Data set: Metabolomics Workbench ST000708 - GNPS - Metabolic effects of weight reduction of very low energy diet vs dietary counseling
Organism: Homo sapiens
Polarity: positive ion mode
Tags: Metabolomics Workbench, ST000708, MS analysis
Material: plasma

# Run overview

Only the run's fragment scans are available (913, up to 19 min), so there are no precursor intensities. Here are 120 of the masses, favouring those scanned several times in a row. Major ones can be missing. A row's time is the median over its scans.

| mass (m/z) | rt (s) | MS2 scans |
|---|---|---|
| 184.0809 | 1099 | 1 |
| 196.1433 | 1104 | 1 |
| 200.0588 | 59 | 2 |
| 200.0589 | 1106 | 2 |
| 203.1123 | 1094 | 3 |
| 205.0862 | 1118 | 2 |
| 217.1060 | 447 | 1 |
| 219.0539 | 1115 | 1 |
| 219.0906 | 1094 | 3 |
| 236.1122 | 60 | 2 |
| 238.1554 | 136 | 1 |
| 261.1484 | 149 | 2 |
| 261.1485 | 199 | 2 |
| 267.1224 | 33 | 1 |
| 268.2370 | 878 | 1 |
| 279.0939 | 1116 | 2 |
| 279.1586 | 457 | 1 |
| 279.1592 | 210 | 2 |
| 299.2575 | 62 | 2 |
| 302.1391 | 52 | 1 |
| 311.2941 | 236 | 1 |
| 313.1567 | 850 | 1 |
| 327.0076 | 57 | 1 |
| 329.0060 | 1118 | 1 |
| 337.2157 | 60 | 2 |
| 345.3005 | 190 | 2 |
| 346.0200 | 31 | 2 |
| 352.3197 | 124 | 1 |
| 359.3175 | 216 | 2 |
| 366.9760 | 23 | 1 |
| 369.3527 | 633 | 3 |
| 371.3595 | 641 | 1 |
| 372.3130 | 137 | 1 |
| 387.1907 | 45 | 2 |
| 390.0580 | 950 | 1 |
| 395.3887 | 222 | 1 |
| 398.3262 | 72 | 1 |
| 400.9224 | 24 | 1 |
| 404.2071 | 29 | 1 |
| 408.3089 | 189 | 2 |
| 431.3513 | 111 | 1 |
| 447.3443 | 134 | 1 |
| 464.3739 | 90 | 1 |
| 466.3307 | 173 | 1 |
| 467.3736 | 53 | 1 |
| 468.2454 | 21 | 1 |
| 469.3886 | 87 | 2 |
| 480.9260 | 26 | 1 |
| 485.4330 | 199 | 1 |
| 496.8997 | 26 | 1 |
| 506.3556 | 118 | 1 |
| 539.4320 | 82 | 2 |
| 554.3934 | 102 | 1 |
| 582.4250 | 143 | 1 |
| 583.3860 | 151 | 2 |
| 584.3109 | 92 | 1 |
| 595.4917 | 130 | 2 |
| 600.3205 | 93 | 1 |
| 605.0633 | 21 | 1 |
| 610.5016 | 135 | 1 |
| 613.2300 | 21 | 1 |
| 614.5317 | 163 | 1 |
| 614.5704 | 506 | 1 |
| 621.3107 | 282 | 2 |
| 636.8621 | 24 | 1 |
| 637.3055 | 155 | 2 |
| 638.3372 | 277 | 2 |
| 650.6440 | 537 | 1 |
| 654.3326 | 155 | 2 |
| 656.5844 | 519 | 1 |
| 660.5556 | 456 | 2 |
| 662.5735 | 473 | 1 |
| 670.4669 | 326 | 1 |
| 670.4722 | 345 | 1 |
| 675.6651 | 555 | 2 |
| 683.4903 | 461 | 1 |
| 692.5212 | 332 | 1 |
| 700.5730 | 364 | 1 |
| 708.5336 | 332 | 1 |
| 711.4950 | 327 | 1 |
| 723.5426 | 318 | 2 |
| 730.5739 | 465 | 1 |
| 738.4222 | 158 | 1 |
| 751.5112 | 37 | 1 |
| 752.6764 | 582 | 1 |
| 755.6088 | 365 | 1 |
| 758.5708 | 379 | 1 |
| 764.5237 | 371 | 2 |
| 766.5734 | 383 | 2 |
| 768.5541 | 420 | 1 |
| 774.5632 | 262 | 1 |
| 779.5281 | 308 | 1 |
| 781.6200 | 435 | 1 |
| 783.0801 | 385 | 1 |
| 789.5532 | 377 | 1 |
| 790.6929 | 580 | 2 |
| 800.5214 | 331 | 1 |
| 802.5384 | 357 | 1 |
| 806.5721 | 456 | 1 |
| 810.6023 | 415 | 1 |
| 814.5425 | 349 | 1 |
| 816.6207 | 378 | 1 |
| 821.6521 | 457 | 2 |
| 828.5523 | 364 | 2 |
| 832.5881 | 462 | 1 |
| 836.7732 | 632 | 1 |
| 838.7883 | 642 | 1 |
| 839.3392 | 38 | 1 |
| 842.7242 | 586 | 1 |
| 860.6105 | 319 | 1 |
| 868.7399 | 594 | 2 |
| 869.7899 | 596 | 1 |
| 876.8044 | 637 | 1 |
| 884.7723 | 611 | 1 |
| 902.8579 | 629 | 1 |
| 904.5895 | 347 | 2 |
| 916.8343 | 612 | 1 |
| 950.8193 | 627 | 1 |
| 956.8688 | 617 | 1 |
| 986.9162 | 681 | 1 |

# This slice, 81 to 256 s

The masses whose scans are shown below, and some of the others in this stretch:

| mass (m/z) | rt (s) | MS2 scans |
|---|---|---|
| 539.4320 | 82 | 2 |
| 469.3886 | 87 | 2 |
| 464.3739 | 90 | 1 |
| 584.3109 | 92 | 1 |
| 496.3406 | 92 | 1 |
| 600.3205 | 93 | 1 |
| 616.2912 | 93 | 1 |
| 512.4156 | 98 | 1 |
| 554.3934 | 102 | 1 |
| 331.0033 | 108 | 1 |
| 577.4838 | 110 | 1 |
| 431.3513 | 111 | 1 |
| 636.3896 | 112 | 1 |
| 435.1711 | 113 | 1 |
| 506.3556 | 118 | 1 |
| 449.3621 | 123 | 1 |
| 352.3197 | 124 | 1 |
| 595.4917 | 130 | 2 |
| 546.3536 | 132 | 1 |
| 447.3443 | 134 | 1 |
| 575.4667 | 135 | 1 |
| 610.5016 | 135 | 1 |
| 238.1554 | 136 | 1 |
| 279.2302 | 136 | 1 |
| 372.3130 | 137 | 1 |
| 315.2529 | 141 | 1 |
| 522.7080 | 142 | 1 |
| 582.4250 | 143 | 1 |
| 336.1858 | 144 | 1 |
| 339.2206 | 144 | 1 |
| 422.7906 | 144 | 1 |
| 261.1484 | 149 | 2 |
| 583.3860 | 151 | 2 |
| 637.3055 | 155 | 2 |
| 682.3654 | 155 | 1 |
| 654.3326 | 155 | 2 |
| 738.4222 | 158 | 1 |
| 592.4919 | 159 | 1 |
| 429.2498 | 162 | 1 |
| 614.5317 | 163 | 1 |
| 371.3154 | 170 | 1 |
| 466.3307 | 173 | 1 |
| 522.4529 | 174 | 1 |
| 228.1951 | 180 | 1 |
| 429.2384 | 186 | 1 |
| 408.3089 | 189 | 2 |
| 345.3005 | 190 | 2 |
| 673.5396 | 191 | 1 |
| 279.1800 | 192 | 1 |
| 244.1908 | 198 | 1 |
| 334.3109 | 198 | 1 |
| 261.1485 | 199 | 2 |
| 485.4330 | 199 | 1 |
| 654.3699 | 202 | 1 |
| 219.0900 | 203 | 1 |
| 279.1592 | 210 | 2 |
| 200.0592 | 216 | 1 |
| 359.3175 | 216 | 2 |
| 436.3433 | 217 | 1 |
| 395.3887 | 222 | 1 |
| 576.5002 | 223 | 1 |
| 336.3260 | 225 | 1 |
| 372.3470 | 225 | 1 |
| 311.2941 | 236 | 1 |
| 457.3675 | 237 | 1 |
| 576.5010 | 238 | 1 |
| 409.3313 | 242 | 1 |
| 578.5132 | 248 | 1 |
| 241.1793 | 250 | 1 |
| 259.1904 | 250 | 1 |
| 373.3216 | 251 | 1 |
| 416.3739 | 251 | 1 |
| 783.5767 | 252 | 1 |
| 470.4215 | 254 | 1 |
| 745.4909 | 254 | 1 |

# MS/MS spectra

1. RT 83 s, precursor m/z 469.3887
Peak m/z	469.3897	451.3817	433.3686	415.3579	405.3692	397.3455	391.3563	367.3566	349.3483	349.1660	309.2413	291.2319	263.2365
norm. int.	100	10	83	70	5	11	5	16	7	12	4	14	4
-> C28H53O5+; most likely C28H52O5 as [M+H]+. No structure assigned. Estimated probability 0.87.
Assigned peaks:
m/z 469.3897 C28H53O5+ (precursor)
m/z 433.3686 C28H49O3+
m/z 415.3579 C28H47O2+
m/z 397.3455 C28H45O+
m/z 391.3563 C26H47O2+
m/z 367.3566 C24H47O2+
m/z 349.3483 C24H45O+
m/z 309.2413 C19H33O3+
m/z 263.2365 C18H31O+

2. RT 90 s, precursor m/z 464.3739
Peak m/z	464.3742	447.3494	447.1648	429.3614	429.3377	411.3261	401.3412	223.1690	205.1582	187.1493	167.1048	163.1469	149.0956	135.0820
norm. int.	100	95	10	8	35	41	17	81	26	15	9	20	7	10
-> Tentative composition C28H50NO4+. Estimated probability 0.81.
Assigned peaks:
m/z 464.3742 C28H50NO4+ (precursor)
m/z 447.3494 C28H47O4+
m/z 429.3377 C28H45O3+
m/z 411.3261 C28H43O2+
m/z 401.3412 C27H45O2+
m/z 223.1690 C14H23O2+
m/z 205.1582 C14H21O+
m/z 187.1493 C14H19+
m/z 163.1469 C12H19+
m/z 149.0956 C10H13O+

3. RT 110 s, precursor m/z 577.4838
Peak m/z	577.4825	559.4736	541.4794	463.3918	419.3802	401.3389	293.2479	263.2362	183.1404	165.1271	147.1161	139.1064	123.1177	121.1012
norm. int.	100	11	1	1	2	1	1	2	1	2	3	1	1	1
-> Ion formula C36H65O5+; adduct and structure open. Estimated probability 0.94.
Assigned peaks:
m/z 577.4825 C36H65O5+ (precursor)
m/z 559.4736 C36H63O4+
m/z 463.3918 C33H51O+
m/z 401.3389 C27H45O2+
m/z 293.2479 C19H33O2+
m/z 263.2362 C18H31O+
m/z 165.1271 C11H17O+
m/z 147.1161 C11H15+
m/z 123.1177 C9H15+
m/z 121.1012 C9H13+
Possible structures for C36H64O5 [M+H]+ (probability):
COCC(O)CC1CCCC(C2CCC(C)C3C(O)C4C(C)C5(C)C(O)C(C(C)O)C(C)CC5(C)CC4(C)CC23)C1: 0.04
CCCCC(=O)OC1CCC2(C)C(CCC3(C)C2CC(O)C2C(C(C)(O)CCCC(C)(C)OC)CCC23C)C1(C)C: 0.03
CCOC(O)CC1CCC(C2CCC(C)C3C(O)C4C(C)C5(C)C(O)C(C(C)O)C(C)CC5(C)CC4(C)CC23)CC1: 0.03
something else: 0.90

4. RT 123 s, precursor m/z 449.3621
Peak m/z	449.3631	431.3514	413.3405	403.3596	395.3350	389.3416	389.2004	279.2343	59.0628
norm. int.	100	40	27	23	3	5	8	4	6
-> Ion formula C28H49O4+; adduct and structure open. This ion alone may not settle the call. Estimated probability 0.92.
Assigned peaks:
m/z 449.3631 C28H49O4+ (precursor)
m/z 431.3514 C28H47O3+
m/z 413.3405 C28H45O2+
m/z 403.3596 C27H47O2+
m/z 389.3416 C26H45O2+

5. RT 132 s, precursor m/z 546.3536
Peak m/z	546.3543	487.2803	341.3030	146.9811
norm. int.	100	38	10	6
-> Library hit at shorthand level: LPC 18:0 | C26H54NO7P | [M+Na]+. Branching and the place of the chain on the backbone are not determined.
Assigned peaks:
m/z 546.3543 C26H54NNaO7P+ (precursor)
m/z 487.2803 C23H45NaO7P+
m/z 341.3030 C21H41O3+
m/z 146.9811 C2H5NaO4P+

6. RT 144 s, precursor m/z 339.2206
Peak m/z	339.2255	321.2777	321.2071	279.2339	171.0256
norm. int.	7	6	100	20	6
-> Candidate ion formulas, none certain: C16H35O5S+ 0.13; C18H32N2O2P+ 0.09.

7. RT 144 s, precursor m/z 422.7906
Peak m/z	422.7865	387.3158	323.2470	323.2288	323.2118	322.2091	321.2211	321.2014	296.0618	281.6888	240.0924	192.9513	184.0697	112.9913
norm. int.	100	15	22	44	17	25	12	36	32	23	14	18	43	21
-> Not annotated.

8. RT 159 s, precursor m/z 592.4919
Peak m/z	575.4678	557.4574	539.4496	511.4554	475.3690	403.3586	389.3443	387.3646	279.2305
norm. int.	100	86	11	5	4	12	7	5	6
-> C36H66NO5+; most likely C36H62O5 as [M+NH4]+. No structure assigned. Estimated probability 0.91.
Assigned peaks:
m/z 575.4678 C36H63O5+
m/z 557.4574 C36H61O4+
m/z 539.4496 C36H59O3+
m/z 403.3586 C27H47O2+
m/z 387.3646 C27H47O+
m/z 279.2305 C18H31O2+

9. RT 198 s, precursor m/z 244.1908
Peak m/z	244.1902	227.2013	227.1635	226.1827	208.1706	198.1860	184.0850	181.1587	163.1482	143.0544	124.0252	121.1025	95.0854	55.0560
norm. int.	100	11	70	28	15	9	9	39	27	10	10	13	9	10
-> Ion formula C13H26NO3+; adduct and structure open. Estimated probability 1.00.
Assigned peaks:
m/z 244.1902 C13H26NO3+ (precursor)
m/z 227.1635 C13H23O3+
m/z 208.1706 C13H22NO+
m/z 198.1860 C12H24NO+
m/z 181.1587 C12H21O+
m/z 163.1482 C12H19+
m/z 95.0854 C7H11+
Possible structures for C13H25NO3 [M+H]+ (probability):
13-amino-13-oxotridecanoic acid, NC(=O)CCCCCCCCCCCC(=O)O (in silico): 0.11
something else: 0.89

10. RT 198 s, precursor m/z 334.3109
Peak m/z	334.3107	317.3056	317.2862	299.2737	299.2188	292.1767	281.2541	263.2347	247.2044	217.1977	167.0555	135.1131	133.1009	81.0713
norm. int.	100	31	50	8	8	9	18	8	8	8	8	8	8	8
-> Ion formula C22H40NO+; adduct and structure open. Estimated probability 0.97.
Assigned peaks:
m/z 334.3107 C22H40NO+ (precursor)
m/z 317.3056 C22H39N+•
m/z 317.2862 C22H37O+
m/z 299.2737 C22H35+
m/z 247.2044 C17H27O+
m/z 133.1009 C10H13+

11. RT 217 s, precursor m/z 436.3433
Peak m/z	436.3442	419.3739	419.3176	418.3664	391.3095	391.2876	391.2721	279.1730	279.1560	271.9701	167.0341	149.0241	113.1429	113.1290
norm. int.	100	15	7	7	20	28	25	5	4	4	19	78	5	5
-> Ion formula C26H46NO4+; adduct and structure open. Estimated probability 0.97.
Assigned peaks:
m/z 436.3442 C26H46NO4+ (precursor)
m/z 419.3176 C26H43O4+
m/z 391.3095 C24H41NO3+•
m/z 167.0341 C8H7O4+
m/z 149.0241 C8H5O3+

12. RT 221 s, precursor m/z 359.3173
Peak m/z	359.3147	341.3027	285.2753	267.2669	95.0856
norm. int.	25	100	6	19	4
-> Tentative: MG 18:0 (C21H42O4, [M+H]+).
Assigned peaks:
m/z 359.3147 C21H43O4+ (precursor)
m/z 341.3027 C21H41O3+
m/z 267.2669 C18H35O+
m/z 95.0856 C7H11+

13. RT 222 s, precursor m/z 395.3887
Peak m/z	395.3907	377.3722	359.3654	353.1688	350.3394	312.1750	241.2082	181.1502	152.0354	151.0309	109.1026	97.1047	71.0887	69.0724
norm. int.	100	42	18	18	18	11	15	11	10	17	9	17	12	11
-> Mass differences fit 2 H2O to 359.3654.

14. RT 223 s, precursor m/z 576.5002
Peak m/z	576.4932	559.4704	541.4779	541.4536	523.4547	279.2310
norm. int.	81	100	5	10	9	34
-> Candidate ion formulas, none certain: C36H66NO4+ 0.91. If right, neutral C36H62O4, [M+NH4]+. If C36H66NO4+: fragments: 559.4704 C36H63O4+, 523.4547 C36H59O2+, 279.2310 C18H31O2+. Mass differences fit NH3 to 559.4704.

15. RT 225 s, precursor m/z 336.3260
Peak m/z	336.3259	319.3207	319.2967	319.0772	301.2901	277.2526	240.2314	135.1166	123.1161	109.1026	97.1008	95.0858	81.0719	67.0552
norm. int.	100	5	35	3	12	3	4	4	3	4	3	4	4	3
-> Tentative composition C22H42NO+.

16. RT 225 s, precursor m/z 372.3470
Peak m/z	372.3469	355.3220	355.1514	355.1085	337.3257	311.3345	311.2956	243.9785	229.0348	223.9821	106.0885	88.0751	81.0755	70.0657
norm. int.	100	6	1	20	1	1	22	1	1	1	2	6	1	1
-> Tentative composition C22H46NO3+. This spectrum alone may not be enough to confirm it. Estimated probability 0.59.
Assigned peaks:
m/z 372.3469 C22H46NO3+ (precursor)
m/z 355.3220 C22H43O3+
m/z 311.2956 C20H39O2+
m/z 88.0751 C4H10NO+
m/z 70.0657 C4H8N+
Possible structures for C22H45NO3 [M+H]+ (probability):
N,N-bis(2-hydroxyethyl)octadec-9-en-1-amine oxide, CCCCCCCCC=CCCCCCCCC[N+]([O-])(CCO)CCO: 0.31
something else: 0.69

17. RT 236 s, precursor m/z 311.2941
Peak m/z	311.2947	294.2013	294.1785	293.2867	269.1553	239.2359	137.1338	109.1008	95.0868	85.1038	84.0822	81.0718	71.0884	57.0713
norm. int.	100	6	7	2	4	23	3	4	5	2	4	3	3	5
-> Fragments with one fitting formula: 109.1008 C8H13+.

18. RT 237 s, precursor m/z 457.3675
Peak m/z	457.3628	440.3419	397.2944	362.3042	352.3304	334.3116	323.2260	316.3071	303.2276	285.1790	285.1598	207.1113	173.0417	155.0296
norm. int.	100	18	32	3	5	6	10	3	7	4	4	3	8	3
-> Tentative composition C28H50NaO3+. This ion alone may not settle the call.

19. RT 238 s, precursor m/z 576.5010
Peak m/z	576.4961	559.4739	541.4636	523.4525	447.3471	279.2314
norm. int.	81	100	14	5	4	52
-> C36H66NO4+; most likely C36H62O4 as [M+NH4]+. No structure assigned. Estimated probability 0.98.
Assigned peaks:
m/z 576.4961 C36H66NO4+ (precursor)
m/z 559.4739 C36H63O4+
m/z 541.4636 C36H61O3+
m/z 523.4525 C36H59O2+
m/z 447.3471 C28H47O4+
m/z 279.2314 C18H31O2+

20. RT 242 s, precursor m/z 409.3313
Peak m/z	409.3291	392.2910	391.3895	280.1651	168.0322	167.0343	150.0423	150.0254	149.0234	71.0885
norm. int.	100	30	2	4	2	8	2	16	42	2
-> Tentative composition C25H45O4+. This ion alone may not settle the call.

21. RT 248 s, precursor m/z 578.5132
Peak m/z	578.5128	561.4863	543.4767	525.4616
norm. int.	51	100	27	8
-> C36H68NO4+; most likely C36H64O4 as [M+NH4]+. No structure assigned. Estimated probability 0.86.
Assigned peaks:
m/z 578.5128 C36H68NO4+ (precursor)
m/z 561.4863 C36H65O4+
m/z 543.4767 C36H63O3+

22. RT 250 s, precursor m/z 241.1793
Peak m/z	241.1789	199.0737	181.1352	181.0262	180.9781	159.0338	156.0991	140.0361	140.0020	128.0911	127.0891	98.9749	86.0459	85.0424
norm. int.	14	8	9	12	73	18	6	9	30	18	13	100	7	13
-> Tentative composition C14H25O3+. This ion alone may not settle the call. Much of the strong signal is not assigned to this ion.

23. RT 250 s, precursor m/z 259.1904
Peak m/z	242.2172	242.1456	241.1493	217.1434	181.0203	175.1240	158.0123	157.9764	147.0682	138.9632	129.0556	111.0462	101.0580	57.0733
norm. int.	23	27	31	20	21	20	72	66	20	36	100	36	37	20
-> C14H27O4+; most likely C14H26O4 as [M+H]+. No structure assigned. Much of the strong signal is not assigned to this ion.

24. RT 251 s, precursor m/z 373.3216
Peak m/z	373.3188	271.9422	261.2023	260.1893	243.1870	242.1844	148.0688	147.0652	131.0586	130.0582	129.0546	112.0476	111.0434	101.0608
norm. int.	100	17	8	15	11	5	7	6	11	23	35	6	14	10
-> Fragments with one fitting formula: 101.0608 C5H9O2+.

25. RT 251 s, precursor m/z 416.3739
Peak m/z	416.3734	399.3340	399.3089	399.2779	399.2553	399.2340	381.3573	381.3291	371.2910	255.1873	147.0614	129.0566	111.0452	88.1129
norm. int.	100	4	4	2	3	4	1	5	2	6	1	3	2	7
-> Tentative composition C24H50NO4+.

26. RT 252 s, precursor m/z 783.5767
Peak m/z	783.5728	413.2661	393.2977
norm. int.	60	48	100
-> C46H80NaO8+; most likely C46H80O8 as [M+Na]+. No structure assigned. Estimated probability 0.83.

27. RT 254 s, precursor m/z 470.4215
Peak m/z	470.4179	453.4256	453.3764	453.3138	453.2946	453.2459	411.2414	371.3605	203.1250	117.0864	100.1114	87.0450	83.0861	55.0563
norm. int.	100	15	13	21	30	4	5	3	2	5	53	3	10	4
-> Tentative composition C28H56NO4+.

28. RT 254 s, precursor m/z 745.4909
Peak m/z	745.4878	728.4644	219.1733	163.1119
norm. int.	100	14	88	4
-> [M+NH4]+ of C44H61N3O6; best candidate, uncertain: CC(C)(C)c1cc(Cn2c(=O)n(Cc3cc(C(C)(C)C)c(O)c(C(C)(C)C)c3)c(=O)n(Cc3cc(C(C)(C)C)c(O)c(C(C)(C)C)c3)c2=O)ccc1O. Estimated probability 0.67. Class: Benzene and substituted derivatives.
Assigned peaks:
m/z 745.4878 C44H65N4O6+ (precursor)
m/z 728.4644 C44H62N3O6+
m/z 219.1733 C15H23O+
m/z 163.1119 C11H15O+
Possible structures for C44H61N3O6 [M+NH4]+ (probability):
CC(C)(C)c1cc(Cn2c(=O)n(Cc3cc(C(C)(C)C)c(O)c(C(C)(C)C)c3)c(=O)n(Cc3cc(C(C)(C)C)c(O)c(C(C)(C)C)c3)c2=O)ccc1O: 0.67
something else: 0.33

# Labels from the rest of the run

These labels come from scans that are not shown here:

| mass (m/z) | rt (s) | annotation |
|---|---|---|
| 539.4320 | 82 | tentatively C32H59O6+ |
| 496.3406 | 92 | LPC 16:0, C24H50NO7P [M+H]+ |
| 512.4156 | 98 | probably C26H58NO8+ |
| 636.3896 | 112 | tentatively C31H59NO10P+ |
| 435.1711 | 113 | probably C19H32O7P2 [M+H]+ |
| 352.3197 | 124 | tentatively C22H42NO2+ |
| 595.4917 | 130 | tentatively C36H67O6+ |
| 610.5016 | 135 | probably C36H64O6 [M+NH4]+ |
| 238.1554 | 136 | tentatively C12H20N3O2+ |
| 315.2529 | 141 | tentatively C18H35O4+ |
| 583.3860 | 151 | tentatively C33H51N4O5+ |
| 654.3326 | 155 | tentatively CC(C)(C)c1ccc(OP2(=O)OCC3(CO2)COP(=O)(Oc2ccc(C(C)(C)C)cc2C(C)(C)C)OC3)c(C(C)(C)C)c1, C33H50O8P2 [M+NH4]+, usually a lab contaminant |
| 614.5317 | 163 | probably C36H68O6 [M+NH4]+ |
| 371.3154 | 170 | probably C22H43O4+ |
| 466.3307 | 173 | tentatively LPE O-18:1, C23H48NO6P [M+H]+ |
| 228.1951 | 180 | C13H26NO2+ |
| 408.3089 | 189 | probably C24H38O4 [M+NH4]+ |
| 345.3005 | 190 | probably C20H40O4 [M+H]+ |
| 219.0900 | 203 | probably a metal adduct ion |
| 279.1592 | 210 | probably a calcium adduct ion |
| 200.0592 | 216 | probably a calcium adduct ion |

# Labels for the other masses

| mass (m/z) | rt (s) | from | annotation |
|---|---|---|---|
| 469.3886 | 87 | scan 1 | probably C28H52O5 [M+H]+ |
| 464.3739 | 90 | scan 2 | tentatively C28H50NO4+ |
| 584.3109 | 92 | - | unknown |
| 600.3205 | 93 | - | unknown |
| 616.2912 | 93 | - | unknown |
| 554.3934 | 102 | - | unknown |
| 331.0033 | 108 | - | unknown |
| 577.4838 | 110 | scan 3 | C36H65O5+ |
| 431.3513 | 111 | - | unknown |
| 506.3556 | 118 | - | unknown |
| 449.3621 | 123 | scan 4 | probably C28H49O4+ |
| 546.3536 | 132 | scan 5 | putatively LPC 18:0, C26H54NO7P [M+Na]+ |
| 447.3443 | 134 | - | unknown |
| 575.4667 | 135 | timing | probably [M+H-H2O]+ of the molecule that gives 610.5016 (C36H64O6) |
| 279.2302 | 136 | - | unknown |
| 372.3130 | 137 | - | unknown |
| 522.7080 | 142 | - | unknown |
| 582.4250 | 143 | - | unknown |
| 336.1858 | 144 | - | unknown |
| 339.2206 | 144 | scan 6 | unknown |
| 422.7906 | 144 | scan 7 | unknown |
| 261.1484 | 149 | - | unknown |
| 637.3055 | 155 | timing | probably [M+H]+ of the molecule that gives 654.3326 (C33H50O8P2), usually a lab contaminant |
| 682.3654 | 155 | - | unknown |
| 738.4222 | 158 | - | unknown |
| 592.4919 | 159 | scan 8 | probably C36H62O5 [M+NH4]+ |
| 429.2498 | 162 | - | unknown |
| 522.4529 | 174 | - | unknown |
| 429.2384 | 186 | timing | probably [M+K]+ of the molecule that gives 408.3089 (C24H38O4) |
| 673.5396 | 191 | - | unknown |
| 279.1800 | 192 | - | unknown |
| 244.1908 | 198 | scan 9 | C13H26NO3+ |
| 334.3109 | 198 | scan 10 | C22H40NO+ |
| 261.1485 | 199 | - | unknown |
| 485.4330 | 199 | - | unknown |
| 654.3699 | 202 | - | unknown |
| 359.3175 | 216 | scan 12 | tentatively MG 18:0 or an isomer, C21H42O4 [M+H]+ |
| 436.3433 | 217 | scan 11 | C26H46NO4+ |
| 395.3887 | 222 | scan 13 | unknown |
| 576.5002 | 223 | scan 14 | unknown |
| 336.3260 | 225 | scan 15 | tentatively C22H42NO+ |
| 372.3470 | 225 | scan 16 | tentatively C22H46NO3+ |
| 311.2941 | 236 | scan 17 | unknown |
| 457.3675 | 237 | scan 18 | tentatively C28H50NaO3+ |
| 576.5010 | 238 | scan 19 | probably C36H62O4 [M+NH4]+ |
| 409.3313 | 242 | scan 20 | tentatively C25H45O4+ |
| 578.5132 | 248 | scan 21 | probably C36H64O4 [M+NH4]+ |
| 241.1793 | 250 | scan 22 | tentatively C14H25O3+ (the spectrum may be mixed) |
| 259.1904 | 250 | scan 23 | probably C14H26O4 [M+H]+ (the spectrum may be mixed) |
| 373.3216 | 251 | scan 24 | unknown |
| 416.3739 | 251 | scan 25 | tentatively C24H50NO4+ |
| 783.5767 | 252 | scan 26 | probably C46H80O8 [M+Na]+ |
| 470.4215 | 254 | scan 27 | tentatively C28H56NO4+ |
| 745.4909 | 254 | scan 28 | tentatively CC(C)(C)c1cc(Cn2c(=O)n(Cc3cc(C(C)(C)C)c(O)c(C(C)(C)C)c3)c(=O)n(Cc3cc(C(C)(C)C)c(O)c(C(C)(C)C)c3)c2=O)ccc1O, C44H61N3O6 [M+NH4]+, usually a lab contaminant |

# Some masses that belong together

- At 135 s, 2 masses probably come from one molecule, C36H64O6: 610.5016 [M+NH4]+ and 575.4667 [M+H-H2O]+.
- At 155 s, 2 masses probably come from one molecule, tentatively CC(C)(C)c1ccc(OP2(=O)OCC3(CO2)COP(=O)(Oc2ccc(C(C)(C)C)cc2C(C)(C)C)OC3)c(C(C)(C)C)c1 (C33H50O8P2), usually a lab contaminant: 654.3326 [M+NH4]+ and 637.3055 [M+H]+.
- At 189 s, 2 masses probably come from one molecule, C24H38O4: 408.3089 [M+NH4]+ and 429.2384 [M+K]+.